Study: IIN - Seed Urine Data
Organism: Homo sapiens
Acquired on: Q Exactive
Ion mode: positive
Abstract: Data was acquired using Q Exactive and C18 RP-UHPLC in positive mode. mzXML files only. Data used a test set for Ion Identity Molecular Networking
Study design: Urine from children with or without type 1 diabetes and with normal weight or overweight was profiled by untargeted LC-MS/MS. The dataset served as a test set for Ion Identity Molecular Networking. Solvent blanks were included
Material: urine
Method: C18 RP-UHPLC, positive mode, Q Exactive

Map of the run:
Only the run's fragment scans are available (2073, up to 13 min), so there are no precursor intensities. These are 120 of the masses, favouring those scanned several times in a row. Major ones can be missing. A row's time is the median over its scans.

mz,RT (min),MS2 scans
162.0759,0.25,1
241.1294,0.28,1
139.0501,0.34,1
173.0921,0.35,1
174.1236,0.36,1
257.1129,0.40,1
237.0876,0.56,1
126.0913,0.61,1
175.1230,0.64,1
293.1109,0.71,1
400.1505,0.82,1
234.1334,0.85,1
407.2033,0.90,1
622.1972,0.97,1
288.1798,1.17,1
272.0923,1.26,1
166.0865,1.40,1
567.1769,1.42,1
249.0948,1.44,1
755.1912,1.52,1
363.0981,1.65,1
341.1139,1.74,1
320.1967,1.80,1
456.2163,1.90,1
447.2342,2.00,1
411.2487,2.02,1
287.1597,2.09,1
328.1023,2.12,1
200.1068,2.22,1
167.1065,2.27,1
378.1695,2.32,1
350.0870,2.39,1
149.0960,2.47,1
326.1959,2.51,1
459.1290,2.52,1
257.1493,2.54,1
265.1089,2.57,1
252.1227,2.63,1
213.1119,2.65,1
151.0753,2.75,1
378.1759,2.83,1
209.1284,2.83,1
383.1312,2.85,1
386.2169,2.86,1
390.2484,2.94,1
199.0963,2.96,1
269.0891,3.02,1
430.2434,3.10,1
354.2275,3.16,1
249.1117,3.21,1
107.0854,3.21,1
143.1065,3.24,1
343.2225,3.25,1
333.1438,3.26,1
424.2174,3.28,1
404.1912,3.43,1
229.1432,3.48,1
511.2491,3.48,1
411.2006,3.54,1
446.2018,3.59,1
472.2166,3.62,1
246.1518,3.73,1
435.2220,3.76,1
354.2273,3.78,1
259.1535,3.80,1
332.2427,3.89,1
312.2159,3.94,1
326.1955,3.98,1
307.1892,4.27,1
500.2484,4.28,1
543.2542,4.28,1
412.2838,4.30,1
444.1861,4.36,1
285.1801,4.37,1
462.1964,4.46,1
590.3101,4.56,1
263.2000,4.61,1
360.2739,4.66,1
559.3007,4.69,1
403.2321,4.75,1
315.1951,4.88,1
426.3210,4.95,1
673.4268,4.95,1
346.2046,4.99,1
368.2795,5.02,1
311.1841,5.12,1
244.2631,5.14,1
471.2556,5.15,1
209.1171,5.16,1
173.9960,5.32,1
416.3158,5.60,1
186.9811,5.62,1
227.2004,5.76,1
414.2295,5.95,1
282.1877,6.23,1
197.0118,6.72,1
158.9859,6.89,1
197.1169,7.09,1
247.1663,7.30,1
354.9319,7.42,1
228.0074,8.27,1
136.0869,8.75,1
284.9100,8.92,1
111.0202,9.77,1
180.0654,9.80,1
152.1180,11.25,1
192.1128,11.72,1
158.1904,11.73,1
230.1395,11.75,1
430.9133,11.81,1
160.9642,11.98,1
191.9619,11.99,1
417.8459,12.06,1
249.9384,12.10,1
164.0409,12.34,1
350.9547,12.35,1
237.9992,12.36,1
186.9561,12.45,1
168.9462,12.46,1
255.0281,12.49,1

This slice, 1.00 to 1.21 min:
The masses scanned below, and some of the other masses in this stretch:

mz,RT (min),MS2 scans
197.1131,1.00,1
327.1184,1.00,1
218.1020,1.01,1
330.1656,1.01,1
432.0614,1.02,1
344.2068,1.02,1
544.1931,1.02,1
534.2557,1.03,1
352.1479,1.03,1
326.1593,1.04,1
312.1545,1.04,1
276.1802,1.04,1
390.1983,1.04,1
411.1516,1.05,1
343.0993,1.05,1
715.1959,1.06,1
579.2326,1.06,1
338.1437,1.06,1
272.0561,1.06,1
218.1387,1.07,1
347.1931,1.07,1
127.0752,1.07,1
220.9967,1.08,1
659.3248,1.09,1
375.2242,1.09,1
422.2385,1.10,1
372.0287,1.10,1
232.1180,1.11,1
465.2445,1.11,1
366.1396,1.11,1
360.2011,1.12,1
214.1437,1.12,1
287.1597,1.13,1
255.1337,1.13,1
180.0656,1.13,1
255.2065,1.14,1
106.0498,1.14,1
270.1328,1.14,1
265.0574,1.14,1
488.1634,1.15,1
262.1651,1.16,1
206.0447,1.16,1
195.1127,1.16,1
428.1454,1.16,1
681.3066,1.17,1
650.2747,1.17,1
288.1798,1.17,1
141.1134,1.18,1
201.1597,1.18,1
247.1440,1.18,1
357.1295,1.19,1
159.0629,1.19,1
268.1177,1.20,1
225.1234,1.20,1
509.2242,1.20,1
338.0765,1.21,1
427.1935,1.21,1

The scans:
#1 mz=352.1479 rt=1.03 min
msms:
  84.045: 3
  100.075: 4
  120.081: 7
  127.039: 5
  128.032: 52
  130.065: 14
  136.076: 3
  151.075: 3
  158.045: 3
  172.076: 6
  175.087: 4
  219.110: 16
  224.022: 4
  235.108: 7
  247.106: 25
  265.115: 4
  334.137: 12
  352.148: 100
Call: Fragment formulas: 247.106 C11H16N2NaO3+, 219.110 C10H16N2NaO2+, 128.032 C3H7NNaO3+. C14H23N3NaO6+; most likely C14H23N3O6 as [M+Na]+. No structure assigned. (p = 0.89)

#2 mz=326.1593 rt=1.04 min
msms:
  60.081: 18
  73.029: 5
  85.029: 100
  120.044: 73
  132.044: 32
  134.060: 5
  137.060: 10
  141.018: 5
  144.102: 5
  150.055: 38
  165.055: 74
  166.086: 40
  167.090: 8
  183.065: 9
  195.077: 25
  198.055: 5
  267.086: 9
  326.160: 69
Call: C16H24NO6+; most likely C16H23NO6 as [M+H]+. No structure assigned. (p = 0.73)

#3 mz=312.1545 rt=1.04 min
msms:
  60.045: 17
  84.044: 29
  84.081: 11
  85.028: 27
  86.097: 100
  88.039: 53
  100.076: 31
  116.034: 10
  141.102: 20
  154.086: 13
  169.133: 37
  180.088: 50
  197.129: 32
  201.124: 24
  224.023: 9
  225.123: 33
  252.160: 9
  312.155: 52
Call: Low-mass fragments fit 169.133 C9H17N2O+, 100.076 C5H10NO+, 88.039 C3H6NO2+, 86.097 C5H12N+, 84.044 C4H6NO+.

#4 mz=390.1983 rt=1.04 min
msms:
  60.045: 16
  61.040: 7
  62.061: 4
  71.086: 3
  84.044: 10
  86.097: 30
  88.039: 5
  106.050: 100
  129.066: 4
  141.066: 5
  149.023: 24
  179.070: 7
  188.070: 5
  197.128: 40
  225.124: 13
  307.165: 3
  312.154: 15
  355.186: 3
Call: Low-mass fragments fit 106.050 C3H8NO3+, 88.039 C3H6NO2+, 86.097 C5H12N+, 84.044 C4H6NO+, 60.045 C2H6NO+.

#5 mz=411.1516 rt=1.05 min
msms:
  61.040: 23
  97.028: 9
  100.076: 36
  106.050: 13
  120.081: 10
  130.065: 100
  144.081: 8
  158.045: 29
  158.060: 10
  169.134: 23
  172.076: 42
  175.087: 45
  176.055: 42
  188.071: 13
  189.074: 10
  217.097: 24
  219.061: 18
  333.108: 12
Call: Ranked ion formulas (unconfirmed): C17H23N4O8+, score 0.10. Low-mass fragments fit 169.134 C9H17N2O+, 158.045 C6H8NO4+, 130.065 C9H8N+, 106.050 C3H8NO3+, 100.076 C5H10NO+.

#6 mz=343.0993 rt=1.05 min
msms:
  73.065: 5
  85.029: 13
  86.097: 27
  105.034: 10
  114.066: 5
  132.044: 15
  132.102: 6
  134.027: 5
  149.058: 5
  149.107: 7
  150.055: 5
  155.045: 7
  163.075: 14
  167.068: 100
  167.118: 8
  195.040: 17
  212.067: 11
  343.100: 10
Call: Ranked ion formulas (unconfirmed): C11H15N6O7+, score 0.14. Losses from the precursor: C6H8O6 to 167.068. Low-mass fragments fit 132.102 C6H14NO2+, 114.066 C4H8N3O+, 86.097 C5H12N+, 85.029 C4H5O2+.

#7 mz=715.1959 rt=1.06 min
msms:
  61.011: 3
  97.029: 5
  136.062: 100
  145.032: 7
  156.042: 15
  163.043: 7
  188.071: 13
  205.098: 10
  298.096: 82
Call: Low-mass fragments fit 136.062 C5H6N5+, 97.029 C5H5O2+.

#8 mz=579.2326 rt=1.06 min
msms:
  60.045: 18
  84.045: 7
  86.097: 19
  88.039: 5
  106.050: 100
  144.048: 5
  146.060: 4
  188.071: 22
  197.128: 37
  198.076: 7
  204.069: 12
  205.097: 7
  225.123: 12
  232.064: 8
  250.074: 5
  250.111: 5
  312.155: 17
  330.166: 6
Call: Low-mass fragments fit 106.050 C3H8NO3+, 88.039 C3H6NO2+, 86.097 C5H12N+, 84.045 C4H6NO+, 60.045 C2H6NO+.

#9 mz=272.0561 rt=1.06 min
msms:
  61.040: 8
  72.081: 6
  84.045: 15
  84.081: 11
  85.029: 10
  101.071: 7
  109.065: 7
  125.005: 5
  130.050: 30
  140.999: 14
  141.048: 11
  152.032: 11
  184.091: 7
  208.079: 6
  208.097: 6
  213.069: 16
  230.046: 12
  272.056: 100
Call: C9H15NNaO5S+; most likely C9H15NO5S as [M+Na]+. No structure assigned. This scan alone may not settle the call. (p = 0.75)

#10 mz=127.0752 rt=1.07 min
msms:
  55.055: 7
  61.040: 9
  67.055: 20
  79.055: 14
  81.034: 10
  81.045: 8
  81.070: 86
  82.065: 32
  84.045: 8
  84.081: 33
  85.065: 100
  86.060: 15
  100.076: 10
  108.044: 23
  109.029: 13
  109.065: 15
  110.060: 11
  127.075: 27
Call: Losses from the precursor: H2O to 109.065, C2H2O to 85.065, CH2O2 to 81.070, C2H4O2 to 67.055. Low-mass fragments fit 109.065 C7H9O+, 85.065 C5H9O+, 82.065 C5H8N+, 81.070 C6H9+, 67.055 C5H7+.

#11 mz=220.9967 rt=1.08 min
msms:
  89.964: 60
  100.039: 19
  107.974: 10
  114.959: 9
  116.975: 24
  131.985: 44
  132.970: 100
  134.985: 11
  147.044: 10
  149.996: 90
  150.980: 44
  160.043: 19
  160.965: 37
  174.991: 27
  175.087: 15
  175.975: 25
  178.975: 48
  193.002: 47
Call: Reads as inorganic or metal-containing ion. (p = 0.80)

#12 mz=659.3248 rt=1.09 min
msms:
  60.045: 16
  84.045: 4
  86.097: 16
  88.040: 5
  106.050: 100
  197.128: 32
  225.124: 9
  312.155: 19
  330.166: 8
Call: Assigned ions: 312.155 C14H22N3O5+, 197.128 C10H17N2O2+, 106.050 C3H8NO3+, 86.097 C5H12N+. Best ion formula, uncertain: C28H47N6O12+. (p = 0.89).
Ranked candidates for C14H23N3O6 [2M+H]+: CC(C)CC(NC(=O)C1CCC(=O)N1)C(=O)NC(CO)C(=O)O (in silico): 20%; something else: 80%

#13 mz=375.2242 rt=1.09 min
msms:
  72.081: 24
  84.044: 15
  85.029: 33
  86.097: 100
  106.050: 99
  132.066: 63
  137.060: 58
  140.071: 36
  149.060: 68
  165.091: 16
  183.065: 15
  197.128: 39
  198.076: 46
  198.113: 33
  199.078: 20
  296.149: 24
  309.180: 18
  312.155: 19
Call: Ranked ion formulas (unconfirmed): C16H31N4O6+, score 0.09. Low-mass fragments fit 140.071 C7H10NO2+, 132.066 C5H10NO3+, 106.050 C3H8NO3+, 86.097 C5H12N+, 85.029 C4H5O2+.

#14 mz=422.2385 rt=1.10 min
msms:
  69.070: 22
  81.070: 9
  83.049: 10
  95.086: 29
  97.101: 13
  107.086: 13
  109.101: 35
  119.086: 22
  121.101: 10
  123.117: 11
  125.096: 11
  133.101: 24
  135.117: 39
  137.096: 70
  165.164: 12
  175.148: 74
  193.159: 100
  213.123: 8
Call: Fragments: 193.159 C13H21O+, 175.148 C13H19+, 137.096 C9H13O+, 135.117 C10H15+. C19H36NO9+; most likely C19H32O9 as [M+NH4]+. No structure assigned. (p = 0.83)

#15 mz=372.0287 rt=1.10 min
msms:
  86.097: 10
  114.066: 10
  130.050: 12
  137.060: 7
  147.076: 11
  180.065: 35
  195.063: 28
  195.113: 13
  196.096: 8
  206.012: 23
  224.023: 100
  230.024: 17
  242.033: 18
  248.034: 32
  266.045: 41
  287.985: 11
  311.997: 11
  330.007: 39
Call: Low-mass fragments fit 147.076 C5H11N2O3+, 130.050 C5H8NO3+, 114.066 C4H8N3O+, 86.097 C5H12N+.

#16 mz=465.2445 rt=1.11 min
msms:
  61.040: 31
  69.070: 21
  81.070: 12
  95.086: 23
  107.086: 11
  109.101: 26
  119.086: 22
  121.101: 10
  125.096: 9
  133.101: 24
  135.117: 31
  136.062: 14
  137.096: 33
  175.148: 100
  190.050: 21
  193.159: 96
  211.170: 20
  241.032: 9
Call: Ranked ion formulas (unconfirmed): C20H37N2O10+, score 0.32. Low-mass fragments fit 137.096 C9H13O+, 135.117 C10H15+, 133.101 C10H13+, 109.101 C8H13+, 95.086 C7H11+.

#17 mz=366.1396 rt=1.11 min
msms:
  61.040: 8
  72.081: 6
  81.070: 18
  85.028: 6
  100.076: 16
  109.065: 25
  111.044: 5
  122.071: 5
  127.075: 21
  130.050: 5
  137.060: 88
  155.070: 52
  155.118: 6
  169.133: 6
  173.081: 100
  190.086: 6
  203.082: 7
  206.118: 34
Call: Assigned product ions: 206.118 C12H16NO2+, 173.081 C8H13O4+, 155.070 C8H11O3+, 137.060 C8H9O2+. Best ion formula, uncertain: C14H24NO10+. (p = 0.77)

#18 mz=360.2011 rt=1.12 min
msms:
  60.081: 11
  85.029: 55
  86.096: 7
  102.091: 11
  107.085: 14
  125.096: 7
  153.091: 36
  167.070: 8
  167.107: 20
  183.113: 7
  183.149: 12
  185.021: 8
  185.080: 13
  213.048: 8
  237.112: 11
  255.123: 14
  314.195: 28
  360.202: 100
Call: Peaks explained: 314.195 C16H28NO5+, 255.123 C13H19O5+, 167.107 C10H15O2+, 153.091 C9H13O2+, 107.085 C8H11+, 85.029 C4H5O2+. A weak lead: CAR 10:2;O3, C17H29NO7, [M+H]+. (p = 0.55)

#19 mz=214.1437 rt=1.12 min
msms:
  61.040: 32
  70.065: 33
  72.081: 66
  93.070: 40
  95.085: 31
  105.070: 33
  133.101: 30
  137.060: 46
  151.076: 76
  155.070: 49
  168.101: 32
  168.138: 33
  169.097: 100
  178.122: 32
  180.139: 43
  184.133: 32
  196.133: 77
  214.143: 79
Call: Assigned product ions: 196.133 C11H18NO2+, 155.070 C8H11O3+, 151.076 C9H11O2+, 72.081 C4H10N+. Ion formula C11H20NO3+; adduct and structure open. (p = 0.99)

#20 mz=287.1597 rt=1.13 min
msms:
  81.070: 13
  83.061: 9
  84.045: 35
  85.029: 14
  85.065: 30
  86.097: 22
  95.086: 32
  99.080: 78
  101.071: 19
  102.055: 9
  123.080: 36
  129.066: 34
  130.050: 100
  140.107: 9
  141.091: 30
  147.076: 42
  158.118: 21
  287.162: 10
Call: Fragments: 147.076 C5H11N2O3+, 130.050 C5H8NO3+, 123.080 C8H11O+, 99.080 C6H11O+. C13H23N2O5+; most likely C13H22N2O5 as [M+H]+. No structure assigned. (p = 0.81)

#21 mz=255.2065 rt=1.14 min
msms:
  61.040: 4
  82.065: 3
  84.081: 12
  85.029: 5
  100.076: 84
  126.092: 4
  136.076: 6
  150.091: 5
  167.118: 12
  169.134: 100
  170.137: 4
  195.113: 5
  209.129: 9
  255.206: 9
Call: Fragments: 169.134 C9H17N2O+, 100.076 C5H10NO+, 84.081 C5H10N+. Best ion formula, uncertain: C14H27N2O2+. (p = 0.77)

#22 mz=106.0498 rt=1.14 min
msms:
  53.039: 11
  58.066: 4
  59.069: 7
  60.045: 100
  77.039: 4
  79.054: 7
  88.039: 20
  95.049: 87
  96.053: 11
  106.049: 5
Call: Fragment formulas: 88.039 C3H6NO2+, 60.045 C2H6NO+. [M+H]+ of C3H7NO3, probably SERINE, NC(CO)C(=O)O. (p = 0.81).
Ranked candidates for C3H7NO3 [M+H]+: SERINE, NC(CO)C(=O)O: 81%; something else: 19%

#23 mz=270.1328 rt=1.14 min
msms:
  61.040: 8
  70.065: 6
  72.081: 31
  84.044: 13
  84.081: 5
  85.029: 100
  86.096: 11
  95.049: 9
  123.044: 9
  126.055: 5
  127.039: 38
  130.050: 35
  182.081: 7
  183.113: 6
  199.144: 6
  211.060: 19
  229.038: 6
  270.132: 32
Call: Elutes with scan 20, and together they fit one molecule, C13H22N2O5, as [M+H]+ there and [M+H-NH3]+ here. So this ion is probably C13H20NO5+.

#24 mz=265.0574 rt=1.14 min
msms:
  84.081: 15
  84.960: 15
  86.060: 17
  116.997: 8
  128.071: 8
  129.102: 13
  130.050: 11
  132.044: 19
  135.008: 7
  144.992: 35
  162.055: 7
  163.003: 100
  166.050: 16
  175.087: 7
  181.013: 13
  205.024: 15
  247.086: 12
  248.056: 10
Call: Ranked ion formulas (unconfirmed): C8H14N2O6P+, score 0.09. Low-mass fragments fit 130.050 C5H8NO3+, 129.102 C6H13N2O+, 128.071 C6H10NO2+, 86.060 C4H8NO+, 84.081 C5H10N+.

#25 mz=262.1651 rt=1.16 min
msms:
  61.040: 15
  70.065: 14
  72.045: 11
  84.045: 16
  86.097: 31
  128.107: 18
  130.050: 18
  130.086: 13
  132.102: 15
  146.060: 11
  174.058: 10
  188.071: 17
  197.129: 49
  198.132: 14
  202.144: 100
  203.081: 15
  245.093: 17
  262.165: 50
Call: Best ion formula, uncertain: C12H24NO5+. The call may need more than this one scan. (p = 0.59)

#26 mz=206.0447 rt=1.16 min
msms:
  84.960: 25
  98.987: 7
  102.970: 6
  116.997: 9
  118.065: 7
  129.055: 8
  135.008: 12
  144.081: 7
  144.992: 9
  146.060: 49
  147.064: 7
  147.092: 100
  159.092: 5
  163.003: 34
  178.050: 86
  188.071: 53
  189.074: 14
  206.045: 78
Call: Fragment formulas: 178.050 C9H8NO3+, 118.065 C8H8N+. C10H8NO4+; most likely C10H7NO4 as [M+H]+. No structure assigned.

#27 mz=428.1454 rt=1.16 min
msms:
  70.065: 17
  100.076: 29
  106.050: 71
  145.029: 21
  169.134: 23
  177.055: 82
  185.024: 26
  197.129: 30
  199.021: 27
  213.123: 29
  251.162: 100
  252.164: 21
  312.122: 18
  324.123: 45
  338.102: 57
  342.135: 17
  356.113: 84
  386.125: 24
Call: Low-mass fragments fit 169.134 C9H17N2O+, 106.050 C3H8NO3+, 100.076 C5H10NO+, 70.065 C4H8N+.

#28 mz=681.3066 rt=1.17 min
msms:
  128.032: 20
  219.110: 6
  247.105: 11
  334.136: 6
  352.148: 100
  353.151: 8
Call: Best ion formula, uncertain: C28H46N6NaO12+. Another ion of the same compound would help confirm this. (p = 0.83)

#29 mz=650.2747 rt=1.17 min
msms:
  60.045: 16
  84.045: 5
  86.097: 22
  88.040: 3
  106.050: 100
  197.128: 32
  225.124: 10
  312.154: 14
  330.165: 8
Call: Low-mass fragments fit 106.050 C3H8NO3+, 86.097 C5H12N+, 60.045 C2H6NO+.

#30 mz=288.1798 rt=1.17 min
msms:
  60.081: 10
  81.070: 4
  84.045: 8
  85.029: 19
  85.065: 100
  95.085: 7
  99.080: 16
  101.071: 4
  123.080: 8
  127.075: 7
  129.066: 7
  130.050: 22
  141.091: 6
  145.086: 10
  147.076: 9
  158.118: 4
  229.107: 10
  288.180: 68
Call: Fragment formulas: 130.050 C5H8NO3+, 99.080 C6H11O+, 85.065 C5H9O+, 85.029 C4H5O2+. C14H26NO5+; most likely C14H25NO5 as [M+H]+. No structure assigned. (p = 0.89).
Ranked candidates for C14H25NO5 [M+H]+: C[N+](C)(C)CC(CC(=O)[O-])OC(=O)CC1CCCCO1 (in silico): 9%; something else: 91%

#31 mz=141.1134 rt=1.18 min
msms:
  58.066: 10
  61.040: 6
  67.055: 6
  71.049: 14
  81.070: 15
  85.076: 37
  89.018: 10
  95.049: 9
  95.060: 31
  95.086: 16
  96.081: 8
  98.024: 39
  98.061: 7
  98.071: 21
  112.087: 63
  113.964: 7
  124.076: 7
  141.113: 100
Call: [M+H]+ of C6H12N4; a weak lead is Methenamine, C1N2CN3CN1CN(C2)C3 or something close to it. (p = 0.62).
Ranked candidates for C6H12N4 [M+H]+: Methenamine, C1N2CN3CN1CN(C2)C3: 28%; 1,2,3,4,5,6,7,8-octahydropyrazino[2,3-b]pyrazine, C1CNC2=C(N1)NCCN2: 5%; 1,3,5-triazatricyclo[3.3.1.03,7]nonan-7-amine, NC12CN3CN(CN1C3)C2: 3%; something else: 64%

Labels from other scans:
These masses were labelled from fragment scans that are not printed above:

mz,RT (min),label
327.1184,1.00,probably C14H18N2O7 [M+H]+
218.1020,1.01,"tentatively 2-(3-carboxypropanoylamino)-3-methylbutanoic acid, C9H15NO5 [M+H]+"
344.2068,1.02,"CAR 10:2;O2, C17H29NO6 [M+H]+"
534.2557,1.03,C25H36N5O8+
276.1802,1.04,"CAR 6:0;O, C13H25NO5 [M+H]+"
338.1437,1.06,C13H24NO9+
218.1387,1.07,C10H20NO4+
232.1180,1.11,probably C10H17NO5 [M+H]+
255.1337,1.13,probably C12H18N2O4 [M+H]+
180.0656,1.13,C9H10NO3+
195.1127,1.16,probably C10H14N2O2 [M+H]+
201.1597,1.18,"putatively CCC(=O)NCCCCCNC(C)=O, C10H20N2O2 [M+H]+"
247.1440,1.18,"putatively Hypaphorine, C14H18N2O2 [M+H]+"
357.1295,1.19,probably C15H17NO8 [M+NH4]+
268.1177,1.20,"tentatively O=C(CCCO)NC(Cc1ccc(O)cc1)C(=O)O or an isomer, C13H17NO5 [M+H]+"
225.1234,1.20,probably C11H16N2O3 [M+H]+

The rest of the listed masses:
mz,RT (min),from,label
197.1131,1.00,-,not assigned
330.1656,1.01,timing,probably [M+H]+ of the molecule that gives 352.1479 (C14H23N3O6)
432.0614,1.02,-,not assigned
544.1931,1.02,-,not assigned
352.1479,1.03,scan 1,probably C14H23N3O6 [M+Na]+
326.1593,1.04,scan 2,probably C16H23NO6 [M+H]+
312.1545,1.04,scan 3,not assigned
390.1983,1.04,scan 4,not assigned
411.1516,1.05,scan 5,not assigned
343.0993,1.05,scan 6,not assigned
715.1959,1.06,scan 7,not assigned
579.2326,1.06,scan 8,not assigned
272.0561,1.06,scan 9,probably C9H15NO5S [M+Na]+
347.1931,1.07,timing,probably [M+NH4]+ of the molecule that gives 352.1479 (C14H23N3O6)
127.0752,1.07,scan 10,not assigned
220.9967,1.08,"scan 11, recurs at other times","probably an inorganic or metal-containing ion (perhaps background, or a peak's tail)"
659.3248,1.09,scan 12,tentatively C28H47N6O12+
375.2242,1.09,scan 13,not assigned
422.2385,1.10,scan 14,probably C19H32O9 [M+NH4]+
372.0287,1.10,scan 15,not assigned
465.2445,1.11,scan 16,not assigned
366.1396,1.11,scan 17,tentatively C14H24NO10+
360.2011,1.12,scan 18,"tentatively CAR 10:2;O3, C17H29NO7 [M+H]+"
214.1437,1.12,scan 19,C11H20NO3+
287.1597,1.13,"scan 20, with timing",probably [M+NH4]+ of the molecule that gives 270.1328 (C13H19NO5)
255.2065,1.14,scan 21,tentatively C14H27N2O2+
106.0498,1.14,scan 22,"likely SERINE, C3H7NO3 [M+H]+"
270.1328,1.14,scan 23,probably C13H19NO5 [M+H]+
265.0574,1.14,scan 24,not assigned
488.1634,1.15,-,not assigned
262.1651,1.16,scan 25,tentatively C12H24NO5+
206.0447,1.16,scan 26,probably C10H7NO4 [M+H]+
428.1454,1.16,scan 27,not assigned
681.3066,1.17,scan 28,tentatively C28H46N6NaO12+
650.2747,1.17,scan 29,not assigned
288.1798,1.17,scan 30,probably C14H25NO5 [M+H]+
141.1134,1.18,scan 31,"tentatively Methenamine or an isomer, C6H12N4 [M+H]+, usually a lab contaminant"
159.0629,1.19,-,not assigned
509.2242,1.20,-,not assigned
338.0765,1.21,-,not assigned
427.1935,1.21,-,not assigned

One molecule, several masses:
- At 1.03 min, 3 masses probably come from one molecule, C14H23N3O6: 352.1479 [M+Na]+, 330.1656 [M+H]+ and 347.1931 [M+NH4]+.
- At 1.14 min, 2 masses probably come from one molecule, C13H19NO5: 270.1328 [M+H]+ and 287.1597 [M+NH4]+.